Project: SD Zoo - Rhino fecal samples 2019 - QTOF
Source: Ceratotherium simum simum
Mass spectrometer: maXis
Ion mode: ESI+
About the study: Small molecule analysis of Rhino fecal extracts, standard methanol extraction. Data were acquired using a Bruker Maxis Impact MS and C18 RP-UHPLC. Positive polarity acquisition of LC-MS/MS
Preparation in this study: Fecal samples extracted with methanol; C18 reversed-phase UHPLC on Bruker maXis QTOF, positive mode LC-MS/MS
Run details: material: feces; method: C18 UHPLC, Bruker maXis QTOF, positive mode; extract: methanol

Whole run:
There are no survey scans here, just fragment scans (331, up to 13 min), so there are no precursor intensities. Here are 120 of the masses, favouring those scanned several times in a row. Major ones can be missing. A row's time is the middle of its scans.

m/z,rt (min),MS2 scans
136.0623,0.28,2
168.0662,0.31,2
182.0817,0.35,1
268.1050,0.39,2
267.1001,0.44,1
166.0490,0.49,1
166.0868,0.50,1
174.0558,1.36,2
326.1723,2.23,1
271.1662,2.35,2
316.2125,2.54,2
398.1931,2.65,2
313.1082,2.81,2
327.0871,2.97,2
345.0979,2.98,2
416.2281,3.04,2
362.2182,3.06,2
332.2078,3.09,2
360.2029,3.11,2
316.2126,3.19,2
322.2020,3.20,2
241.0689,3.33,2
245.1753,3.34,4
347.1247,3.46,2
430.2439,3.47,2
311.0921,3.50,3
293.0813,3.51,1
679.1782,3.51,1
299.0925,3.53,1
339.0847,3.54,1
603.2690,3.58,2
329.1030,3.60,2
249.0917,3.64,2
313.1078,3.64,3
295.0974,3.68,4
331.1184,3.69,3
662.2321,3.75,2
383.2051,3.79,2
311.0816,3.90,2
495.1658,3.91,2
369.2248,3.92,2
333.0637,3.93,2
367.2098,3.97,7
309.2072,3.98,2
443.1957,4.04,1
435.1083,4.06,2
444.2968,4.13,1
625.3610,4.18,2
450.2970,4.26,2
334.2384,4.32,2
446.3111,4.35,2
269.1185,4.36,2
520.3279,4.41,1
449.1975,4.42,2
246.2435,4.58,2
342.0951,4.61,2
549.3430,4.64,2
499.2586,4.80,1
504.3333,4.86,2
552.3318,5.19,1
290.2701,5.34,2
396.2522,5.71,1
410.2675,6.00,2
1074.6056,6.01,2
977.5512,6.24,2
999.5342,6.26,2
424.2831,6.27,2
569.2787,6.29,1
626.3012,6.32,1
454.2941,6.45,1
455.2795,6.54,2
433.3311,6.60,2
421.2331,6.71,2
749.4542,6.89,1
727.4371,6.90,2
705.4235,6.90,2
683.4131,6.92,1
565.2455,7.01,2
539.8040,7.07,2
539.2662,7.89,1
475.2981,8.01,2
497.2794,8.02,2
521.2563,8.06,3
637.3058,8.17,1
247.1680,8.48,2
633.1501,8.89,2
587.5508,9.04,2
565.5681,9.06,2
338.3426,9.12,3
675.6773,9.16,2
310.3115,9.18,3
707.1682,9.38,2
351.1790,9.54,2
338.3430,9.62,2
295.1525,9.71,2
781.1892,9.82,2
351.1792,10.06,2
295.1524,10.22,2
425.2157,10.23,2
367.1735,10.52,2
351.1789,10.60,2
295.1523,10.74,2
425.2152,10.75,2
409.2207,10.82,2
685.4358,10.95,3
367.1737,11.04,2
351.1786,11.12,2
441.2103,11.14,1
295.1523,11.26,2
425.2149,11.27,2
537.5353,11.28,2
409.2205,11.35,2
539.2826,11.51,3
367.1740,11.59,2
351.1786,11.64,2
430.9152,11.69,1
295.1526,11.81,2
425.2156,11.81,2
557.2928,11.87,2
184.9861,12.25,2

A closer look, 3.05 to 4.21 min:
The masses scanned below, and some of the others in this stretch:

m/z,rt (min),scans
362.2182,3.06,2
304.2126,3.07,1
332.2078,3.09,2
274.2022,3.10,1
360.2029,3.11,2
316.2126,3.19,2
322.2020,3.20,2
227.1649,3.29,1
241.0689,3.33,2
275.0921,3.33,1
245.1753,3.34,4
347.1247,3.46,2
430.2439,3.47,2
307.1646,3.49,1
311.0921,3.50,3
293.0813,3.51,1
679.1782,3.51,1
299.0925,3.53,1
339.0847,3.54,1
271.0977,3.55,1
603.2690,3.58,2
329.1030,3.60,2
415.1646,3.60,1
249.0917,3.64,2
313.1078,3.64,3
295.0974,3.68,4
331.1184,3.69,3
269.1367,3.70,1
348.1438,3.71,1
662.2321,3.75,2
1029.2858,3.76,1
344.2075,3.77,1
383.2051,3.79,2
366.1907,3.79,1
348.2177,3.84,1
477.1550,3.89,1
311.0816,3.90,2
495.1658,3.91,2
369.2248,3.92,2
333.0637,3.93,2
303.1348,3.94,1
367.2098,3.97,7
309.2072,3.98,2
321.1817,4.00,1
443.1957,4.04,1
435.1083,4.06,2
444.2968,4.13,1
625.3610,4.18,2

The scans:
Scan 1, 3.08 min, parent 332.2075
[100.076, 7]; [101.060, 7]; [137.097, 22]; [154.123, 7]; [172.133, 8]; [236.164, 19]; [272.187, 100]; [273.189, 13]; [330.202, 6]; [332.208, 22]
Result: Likely formula C16H29NO6 ([M+H]+, ion C16H30NO6+). (p = 0.77).
Peak formulas, by exact mass: 100.076 C5H10NO+; 101.060 C5H9O2+; 137.097 C9H13O+; 154.123 C9H16NO+; 172.133 C9H18NO2+; 236.164 C14H22NO2+; 272.187 C14H26NO4+ (loss of C2H4O2)

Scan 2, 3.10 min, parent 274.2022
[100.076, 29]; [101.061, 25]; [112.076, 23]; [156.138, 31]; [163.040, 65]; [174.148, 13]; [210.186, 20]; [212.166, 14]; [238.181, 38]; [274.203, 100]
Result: Likely formula C14H27NO4 ([M+H]+, ion C14H28NO4+). (p = 0.97). Class: Fatty Acyls.
Chance of each structure for C14H27NO4 [M+H]+: O=C(O)CCCCCCCCNCCCCC(=O)O (in silico) 0.15; none of these 0.85
Peak formulas, by exact mass: 100.076 C5H10NO+; 101.061 C5H9O2+; 112.076 C6H10NO+; 156.138 C9H18NO+; 174.148 C9H20NO2+; 210.186 C13H24NO+ (loss of CH2O2 + H2O); 212.166 C12H22NO2+ (loss of C2H6O2); 238.181 C14H24NO2+ (loss of 2 H2O); 274.203 C14H28NO4+ precursor

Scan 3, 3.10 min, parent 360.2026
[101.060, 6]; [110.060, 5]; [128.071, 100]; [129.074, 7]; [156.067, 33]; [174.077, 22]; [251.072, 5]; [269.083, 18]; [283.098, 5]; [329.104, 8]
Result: Likely formula C17H29NO7 ([M+H]+, ion C17H30NO7+). (p = 0.86).
Peak formulas, by exact mass: 101.060 C5H9O2+; 110.060 C6H8NO+; 128.071 C6H10NO2+; 156.067 C7H10NO3+; 174.077 C7H12NO4+

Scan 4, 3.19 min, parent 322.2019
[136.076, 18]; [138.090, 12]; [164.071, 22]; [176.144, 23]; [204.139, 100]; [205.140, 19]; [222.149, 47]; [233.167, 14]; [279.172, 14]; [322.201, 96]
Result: Ion formula probably C18H28NO4+. (p = 0.66).
Chance of each structure for C18H27NO4 [M+H]+: CCCCCCC1=CC(=NOC(=O)CCCOC)C(C)=CC1=O 0.12; none of these 0.88
Peak formulas, by exact mass: 136.076 C8H10NO+; 164.071 C9H10NO2+; 176.144 C12H18N+; 204.139 C13H18NO+; 222.149 C13H20NO2+; 322.201 C18H28NO4+ precursor

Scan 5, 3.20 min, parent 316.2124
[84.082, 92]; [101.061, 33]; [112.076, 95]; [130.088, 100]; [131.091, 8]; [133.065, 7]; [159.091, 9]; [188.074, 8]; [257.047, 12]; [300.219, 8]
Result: Ion formula probably C16H30NO5+. (p = 0.82).
Peak formulas, by exact mass: 84.082 C5H10N+; 101.061 C5H9O2+; 112.076 C6H10NO+; 130.088 C6H12NO2+; 133.065 C9H9O+

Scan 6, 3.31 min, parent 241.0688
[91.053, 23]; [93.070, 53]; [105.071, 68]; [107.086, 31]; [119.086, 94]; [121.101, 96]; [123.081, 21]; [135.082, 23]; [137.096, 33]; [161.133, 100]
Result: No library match. Formula: undetermined.

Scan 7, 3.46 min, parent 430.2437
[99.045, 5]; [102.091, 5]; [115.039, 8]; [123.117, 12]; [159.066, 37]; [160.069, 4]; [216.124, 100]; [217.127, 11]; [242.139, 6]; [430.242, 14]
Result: [M+H]+ of C21H35NO8, probably COC(=O)CCC(=O)OCCN1C(C)(C)CC(OC(=O)CCC(=O)OC)CC1(C)C. (p = 0.78). Class: Carboxylic acids and derivatives.
Chance of each structure for C21H35NO8 [M+H]+: COC(=O)CCC(=O)OCCN1C(C)(C)CC(OC(=O)CCC(=O)OC)CC1(C)C 0.78; none of these 0.22
Peak formulas, by exact mass: 99.045 C5H7O2+; 102.091 C5H12NO+; 115.039 C5H7O3+; 123.117 C9H15+; 159.066 C7H11O4+; 216.124 C10H18NO4+; 242.139 C12H20NO4+; 430.242 C21H36NO8+ precursor

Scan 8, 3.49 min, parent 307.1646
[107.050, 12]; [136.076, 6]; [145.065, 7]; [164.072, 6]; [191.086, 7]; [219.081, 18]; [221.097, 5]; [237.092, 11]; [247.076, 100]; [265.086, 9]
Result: Ion formula probably C16H23N2O4+. A better scan would help confirm this. Some main peaks are unassigned, so the spectrum may be mixed.

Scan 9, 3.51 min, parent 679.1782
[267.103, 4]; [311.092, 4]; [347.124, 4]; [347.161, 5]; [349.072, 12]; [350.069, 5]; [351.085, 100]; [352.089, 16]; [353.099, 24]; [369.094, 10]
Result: Ion formula probably C36H32NaO12+. (p = 0.58).
Peak formulas, by exact mass: 347.124 C20H20NaO4+; 347.161 C21H24NaO3+

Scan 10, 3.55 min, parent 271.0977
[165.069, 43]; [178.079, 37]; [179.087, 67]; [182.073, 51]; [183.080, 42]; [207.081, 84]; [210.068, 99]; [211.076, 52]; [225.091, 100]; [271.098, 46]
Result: Likely formula C16H14O4 ([M+H]+, ion C16H15O4+). (p = 0.89).
Peak formulas, by exact mass: 165.069 C13H9+; 179.087 C14H11+ (loss of C2H4O4); 183.080 C13H11O+ (loss of C3H4O3); 207.081 C15H11O+ (loss of CH2O2 + H2O); 211.076 C14H11O2+ (loss of C2H4O2); 225.091 C15H13O2+ (loss of CH2O2); 271.098 C16H15O4+ precursor

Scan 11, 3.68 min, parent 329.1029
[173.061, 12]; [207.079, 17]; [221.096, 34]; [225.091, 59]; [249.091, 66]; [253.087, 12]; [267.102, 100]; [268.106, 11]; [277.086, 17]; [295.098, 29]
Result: Likely formula C18H16O6 ([M+H]+, ion C18H17O6+). (p = 0.79).
Peak formulas, by exact mass: 173.061 C11H9O2+; 207.079 C15H11O+; 221.096 C16H13O+; 225.091 C15H13O2+; 249.091 C17H13O2+ (loss of CH4O4); 253.087 C16H13O3+ (loss of C2H4O3); 267.102 C17H15O3+ (loss of CH2O3)

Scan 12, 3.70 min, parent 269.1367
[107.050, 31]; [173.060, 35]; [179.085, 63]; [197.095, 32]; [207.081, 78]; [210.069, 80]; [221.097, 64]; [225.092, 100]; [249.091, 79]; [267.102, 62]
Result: Reads as calcium adduct ion (CaC12H25N2S+). (p = 0.64)

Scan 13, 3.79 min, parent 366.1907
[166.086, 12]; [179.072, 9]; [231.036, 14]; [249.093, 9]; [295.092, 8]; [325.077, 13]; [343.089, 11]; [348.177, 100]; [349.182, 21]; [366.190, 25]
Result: Likely formula C17H29NO6 ([M+Na]+, ion C17H29NNaO6+). Another ion of the same compound would help confirm this. (p = 0.90).
Peak formulas, by exact mass: 166.086 C9H12NO2+; 179.072 C10H11O3+; 348.177 C17H27NNaO5+ (loss of H2O); 366.190 C17H29NNaO6+ precursor

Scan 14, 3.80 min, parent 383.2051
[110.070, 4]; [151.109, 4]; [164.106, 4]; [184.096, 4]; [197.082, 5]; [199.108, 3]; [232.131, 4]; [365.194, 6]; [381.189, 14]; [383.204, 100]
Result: Ion formula probably C24H31O2S+. A better scan would help confirm this.

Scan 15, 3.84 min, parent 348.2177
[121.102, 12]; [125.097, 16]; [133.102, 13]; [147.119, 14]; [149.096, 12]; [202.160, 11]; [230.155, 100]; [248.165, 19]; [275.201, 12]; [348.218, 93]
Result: Likely formula C20H29NO4 ([M+H]+, ion C20H30NO4+). A better scan would help confirm this. (p = 0.77).
Peak formulas, by exact mass: 121.102 C9H13+; 125.097 C8H13O+; 133.102 C10H13+; 149.096 C10H13O+; 202.160 C14H20N+; 230.155 C15H20NO+; 248.165 C15H22NO2+; 275.201 C18H27O2+ (loss of C2H3NO2); 348.218 C20H30NO4+ precursor

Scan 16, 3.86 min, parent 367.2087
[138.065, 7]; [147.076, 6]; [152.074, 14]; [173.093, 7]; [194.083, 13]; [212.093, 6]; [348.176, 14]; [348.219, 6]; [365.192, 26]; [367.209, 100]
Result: Ion formula probably C18H32NaO6+. A better scan would help confirm this.

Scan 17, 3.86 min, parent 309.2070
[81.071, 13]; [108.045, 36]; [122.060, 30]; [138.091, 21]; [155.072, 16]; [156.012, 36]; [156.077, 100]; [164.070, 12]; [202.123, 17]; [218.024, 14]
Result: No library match. Formula: undetermined. Small ions: 81.071 C6H9+.

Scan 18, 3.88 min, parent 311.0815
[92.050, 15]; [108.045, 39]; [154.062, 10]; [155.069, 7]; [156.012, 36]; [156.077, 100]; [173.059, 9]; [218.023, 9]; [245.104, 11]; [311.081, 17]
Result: [M+H]+ of C12H14N4O4S, probably Sulfadimethoxine, COc1cc(NS(=O)(=O)c2ccc(N)cc2)nc(OC)n1. (p = 0.79).
Chance of each structure for C12H14N4O4S [M+H]+: Sulfadimethoxine, COc1cc(NS(=O)(=O)c2ccc(N)cc2)nc(OC)n1 0.79; sulphamoprine, COc1cc(OC)nc(NS(=O)(=O)c2ccc(N)cc2)n1 0.09; Sulfadoxine, COc1ncnc(NS(=O)(=O)c2ccc(N)cc2)c1OC 0.05; none of these 0.07
Peak formulas, by exact mass: 92.050 C6H6N+; 108.045 C6H6NO+; 154.062 C6H8N3O2+; 156.012 C6H6NO2S+; 156.077 C6H10N3O2+; 218.023 C6H8N3O4S+ (loss of C6H7N); 245.104 C12H13N4O2+ (loss of H2O2S); 311.081 C12H15N4O4S+ precursor

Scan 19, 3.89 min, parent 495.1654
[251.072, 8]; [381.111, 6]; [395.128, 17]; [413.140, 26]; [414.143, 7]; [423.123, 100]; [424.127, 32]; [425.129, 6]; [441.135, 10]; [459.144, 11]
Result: Ion formula probably C27H27O9+. (p = 0.52).
Peak formulas, by exact mass: 251.072 C16H11O3+; 381.111 C25H17O4+; 395.128 C26H19O4+; 413.140 C26H21O5+; 423.123 C27H19O5+; 441.135 C27H21O6+ (loss of 3 H2O); 459.144 C27H23O7+ (loss of 2 H2O)

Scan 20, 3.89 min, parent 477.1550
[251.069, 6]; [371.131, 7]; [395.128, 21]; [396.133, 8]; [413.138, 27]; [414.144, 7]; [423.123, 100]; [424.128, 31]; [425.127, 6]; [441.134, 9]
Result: Likely formula C27H24O8 ([M+H]+, ion C27H25O8+). (p = 0.87).
Peak formulas, by exact mass: 251.069 C16H11O3+; 371.131 C24H19O4+; 395.128 C26H19O4+; 413.138 C26H21O5+ (loss of CH2O2 + H2O); 423.123 C27H19O5+ (loss of 3 H2O); 441.134 C27H21O6+ (loss of 2 H2O)

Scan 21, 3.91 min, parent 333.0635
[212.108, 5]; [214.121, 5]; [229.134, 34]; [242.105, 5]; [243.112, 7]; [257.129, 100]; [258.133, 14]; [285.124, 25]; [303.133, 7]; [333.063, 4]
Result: Appears at about the same time as scan 18, and the two masses fit one molecule, C12H14N4O4S, as [M+H]+ there and [M+Na]+ here. That would make the ion C12H14N4NaO4S+.

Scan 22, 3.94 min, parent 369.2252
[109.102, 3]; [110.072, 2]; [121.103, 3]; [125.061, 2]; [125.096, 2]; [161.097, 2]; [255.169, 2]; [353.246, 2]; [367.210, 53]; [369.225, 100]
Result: Ion formula probably C18H34NaO6+.

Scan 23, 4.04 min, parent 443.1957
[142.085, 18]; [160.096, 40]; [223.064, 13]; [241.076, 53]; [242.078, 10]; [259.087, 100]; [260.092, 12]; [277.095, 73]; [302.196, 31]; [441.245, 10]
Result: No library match. Formula: undetermined.

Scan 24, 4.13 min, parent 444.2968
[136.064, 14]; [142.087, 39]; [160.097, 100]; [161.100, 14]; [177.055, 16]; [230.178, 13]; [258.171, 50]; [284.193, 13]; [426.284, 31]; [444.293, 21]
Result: Ion formula C23H42NO7+; adduct and structure open. A better scan would help confirm this. (p = 0.90).
Peak formulas, by exact mass: 142.087 C7H12NO2+; 160.097 C7H14NO3+; 177.055 C10H9O3+; 258.171 C13H24NO4+; 426.284 C23H40NO6+ (loss of H2O); 444.293 C23H42NO7+ precursor

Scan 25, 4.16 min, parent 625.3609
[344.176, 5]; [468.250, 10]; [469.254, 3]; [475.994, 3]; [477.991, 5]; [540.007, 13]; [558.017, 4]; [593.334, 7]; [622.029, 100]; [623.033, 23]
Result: Ion formula C34H49N4O7+; adduct and structure open. A better scan would help confirm this. Some main peaks are unassigned, so the spectrum may be mixed.

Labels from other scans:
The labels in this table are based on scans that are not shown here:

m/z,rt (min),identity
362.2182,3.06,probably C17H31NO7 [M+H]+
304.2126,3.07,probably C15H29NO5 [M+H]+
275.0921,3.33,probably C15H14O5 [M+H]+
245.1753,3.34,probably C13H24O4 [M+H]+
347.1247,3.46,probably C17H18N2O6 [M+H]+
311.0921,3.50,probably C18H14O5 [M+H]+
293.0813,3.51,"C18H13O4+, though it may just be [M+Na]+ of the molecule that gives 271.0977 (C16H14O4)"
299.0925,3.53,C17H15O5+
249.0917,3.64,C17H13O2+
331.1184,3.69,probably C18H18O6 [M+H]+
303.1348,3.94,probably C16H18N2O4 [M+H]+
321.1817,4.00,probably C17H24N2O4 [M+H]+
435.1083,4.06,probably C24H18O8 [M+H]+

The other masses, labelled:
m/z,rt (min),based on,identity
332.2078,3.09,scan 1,probably C16H29NO6 [M+H]+
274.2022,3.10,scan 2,probably C14H27NO4 [M+H]+
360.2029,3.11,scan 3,probably C17H29NO7 [M+H]+
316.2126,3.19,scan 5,tentatively C16H30NO5+
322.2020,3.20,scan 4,tentatively C18H28NO4+
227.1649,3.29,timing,probably [M+H-H2O]+ of the molecule that gives 245.1753 (C13H24O4)
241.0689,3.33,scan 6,unlabelled
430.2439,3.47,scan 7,"likely COC(=O)CCC(=O)OCCN1C(C)(C)CC(OC(=O)CCC(=O)OC)CC1(C)C, C21H35NO8 [M+H]+, usually a lab contaminant"
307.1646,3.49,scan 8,tentatively C16H23N2O4+ (the spectrum may be mixed)
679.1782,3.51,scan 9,tentatively C36H32NaO12+
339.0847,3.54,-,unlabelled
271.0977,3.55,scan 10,probably C16H14O4 [M+H]+
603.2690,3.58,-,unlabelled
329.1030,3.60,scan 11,probably C18H16O6 [M+H]+
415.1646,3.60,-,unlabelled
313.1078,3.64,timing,probably [M+H-H2O]+ of the molecule that gives 331.1184 (C18H18O6)
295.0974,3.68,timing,probably [M+H-2H2O]+ of the molecule that gives 331.1184 (C18H18O6)
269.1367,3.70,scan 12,probably a calcium adduct ion
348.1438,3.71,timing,probably [M+NH4]+ of the molecule that gives 331.1184 (C18H18O6)
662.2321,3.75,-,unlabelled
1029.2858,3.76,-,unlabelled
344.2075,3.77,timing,probably [M+H]+ of the molecule that gives 366.1907 (C17H29NO6)
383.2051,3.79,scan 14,tentatively C24H31O2S+
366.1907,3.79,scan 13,probably C17H29NO6 [M+Na]+
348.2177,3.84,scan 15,probably C20H29NO4 [M+H]+
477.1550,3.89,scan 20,probably C27H24O8 [M+H]+
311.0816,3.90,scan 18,"likely Sulfadimethoxine, C12H14N4O4S [M+H]+, often an added standard"
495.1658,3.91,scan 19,tentatively C27H27O9+
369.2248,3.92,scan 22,tentatively C18H34NaO6+
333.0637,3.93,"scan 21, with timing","probably [M+Na]+ of the molecule that gives 311.0816 (likely Sulfadimethoxine), often an added standard"
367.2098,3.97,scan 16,tentatively C18H32NaO6+
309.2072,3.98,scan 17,unlabelled
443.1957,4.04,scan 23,unlabelled
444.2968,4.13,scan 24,probably C23H42NO7+
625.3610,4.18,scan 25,probably C34H49N4O7+ (the spectrum may be mixed)

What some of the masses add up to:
- At 3.34 min, 2 masses probably come from one molecule, C13H24O4: 245.1753 [M+H]+ and 227.1649 [M+H-H2O]+.
- At 3.69 min, 4 masses probably come from one molecule, C18H18O6: 331.1184 [M+H]+, 348.1438 [M+NH4]+, 313.1078 [M+H-H2O]+ and 295.0974 [M+H-2H2O]+.
- At 3.79 min, 2 masses probably come from one molecule, C17H29NO6: 366.1907 [M+Na]+ and 344.2075 [M+H]+.
- At 3.90 min, 2 masses probably come from one molecule, likely Sulfadimethoxine (C12H14N4O4S), often an added standard: 311.0816 [M+H]+ and 333.0637 [M+Na]+.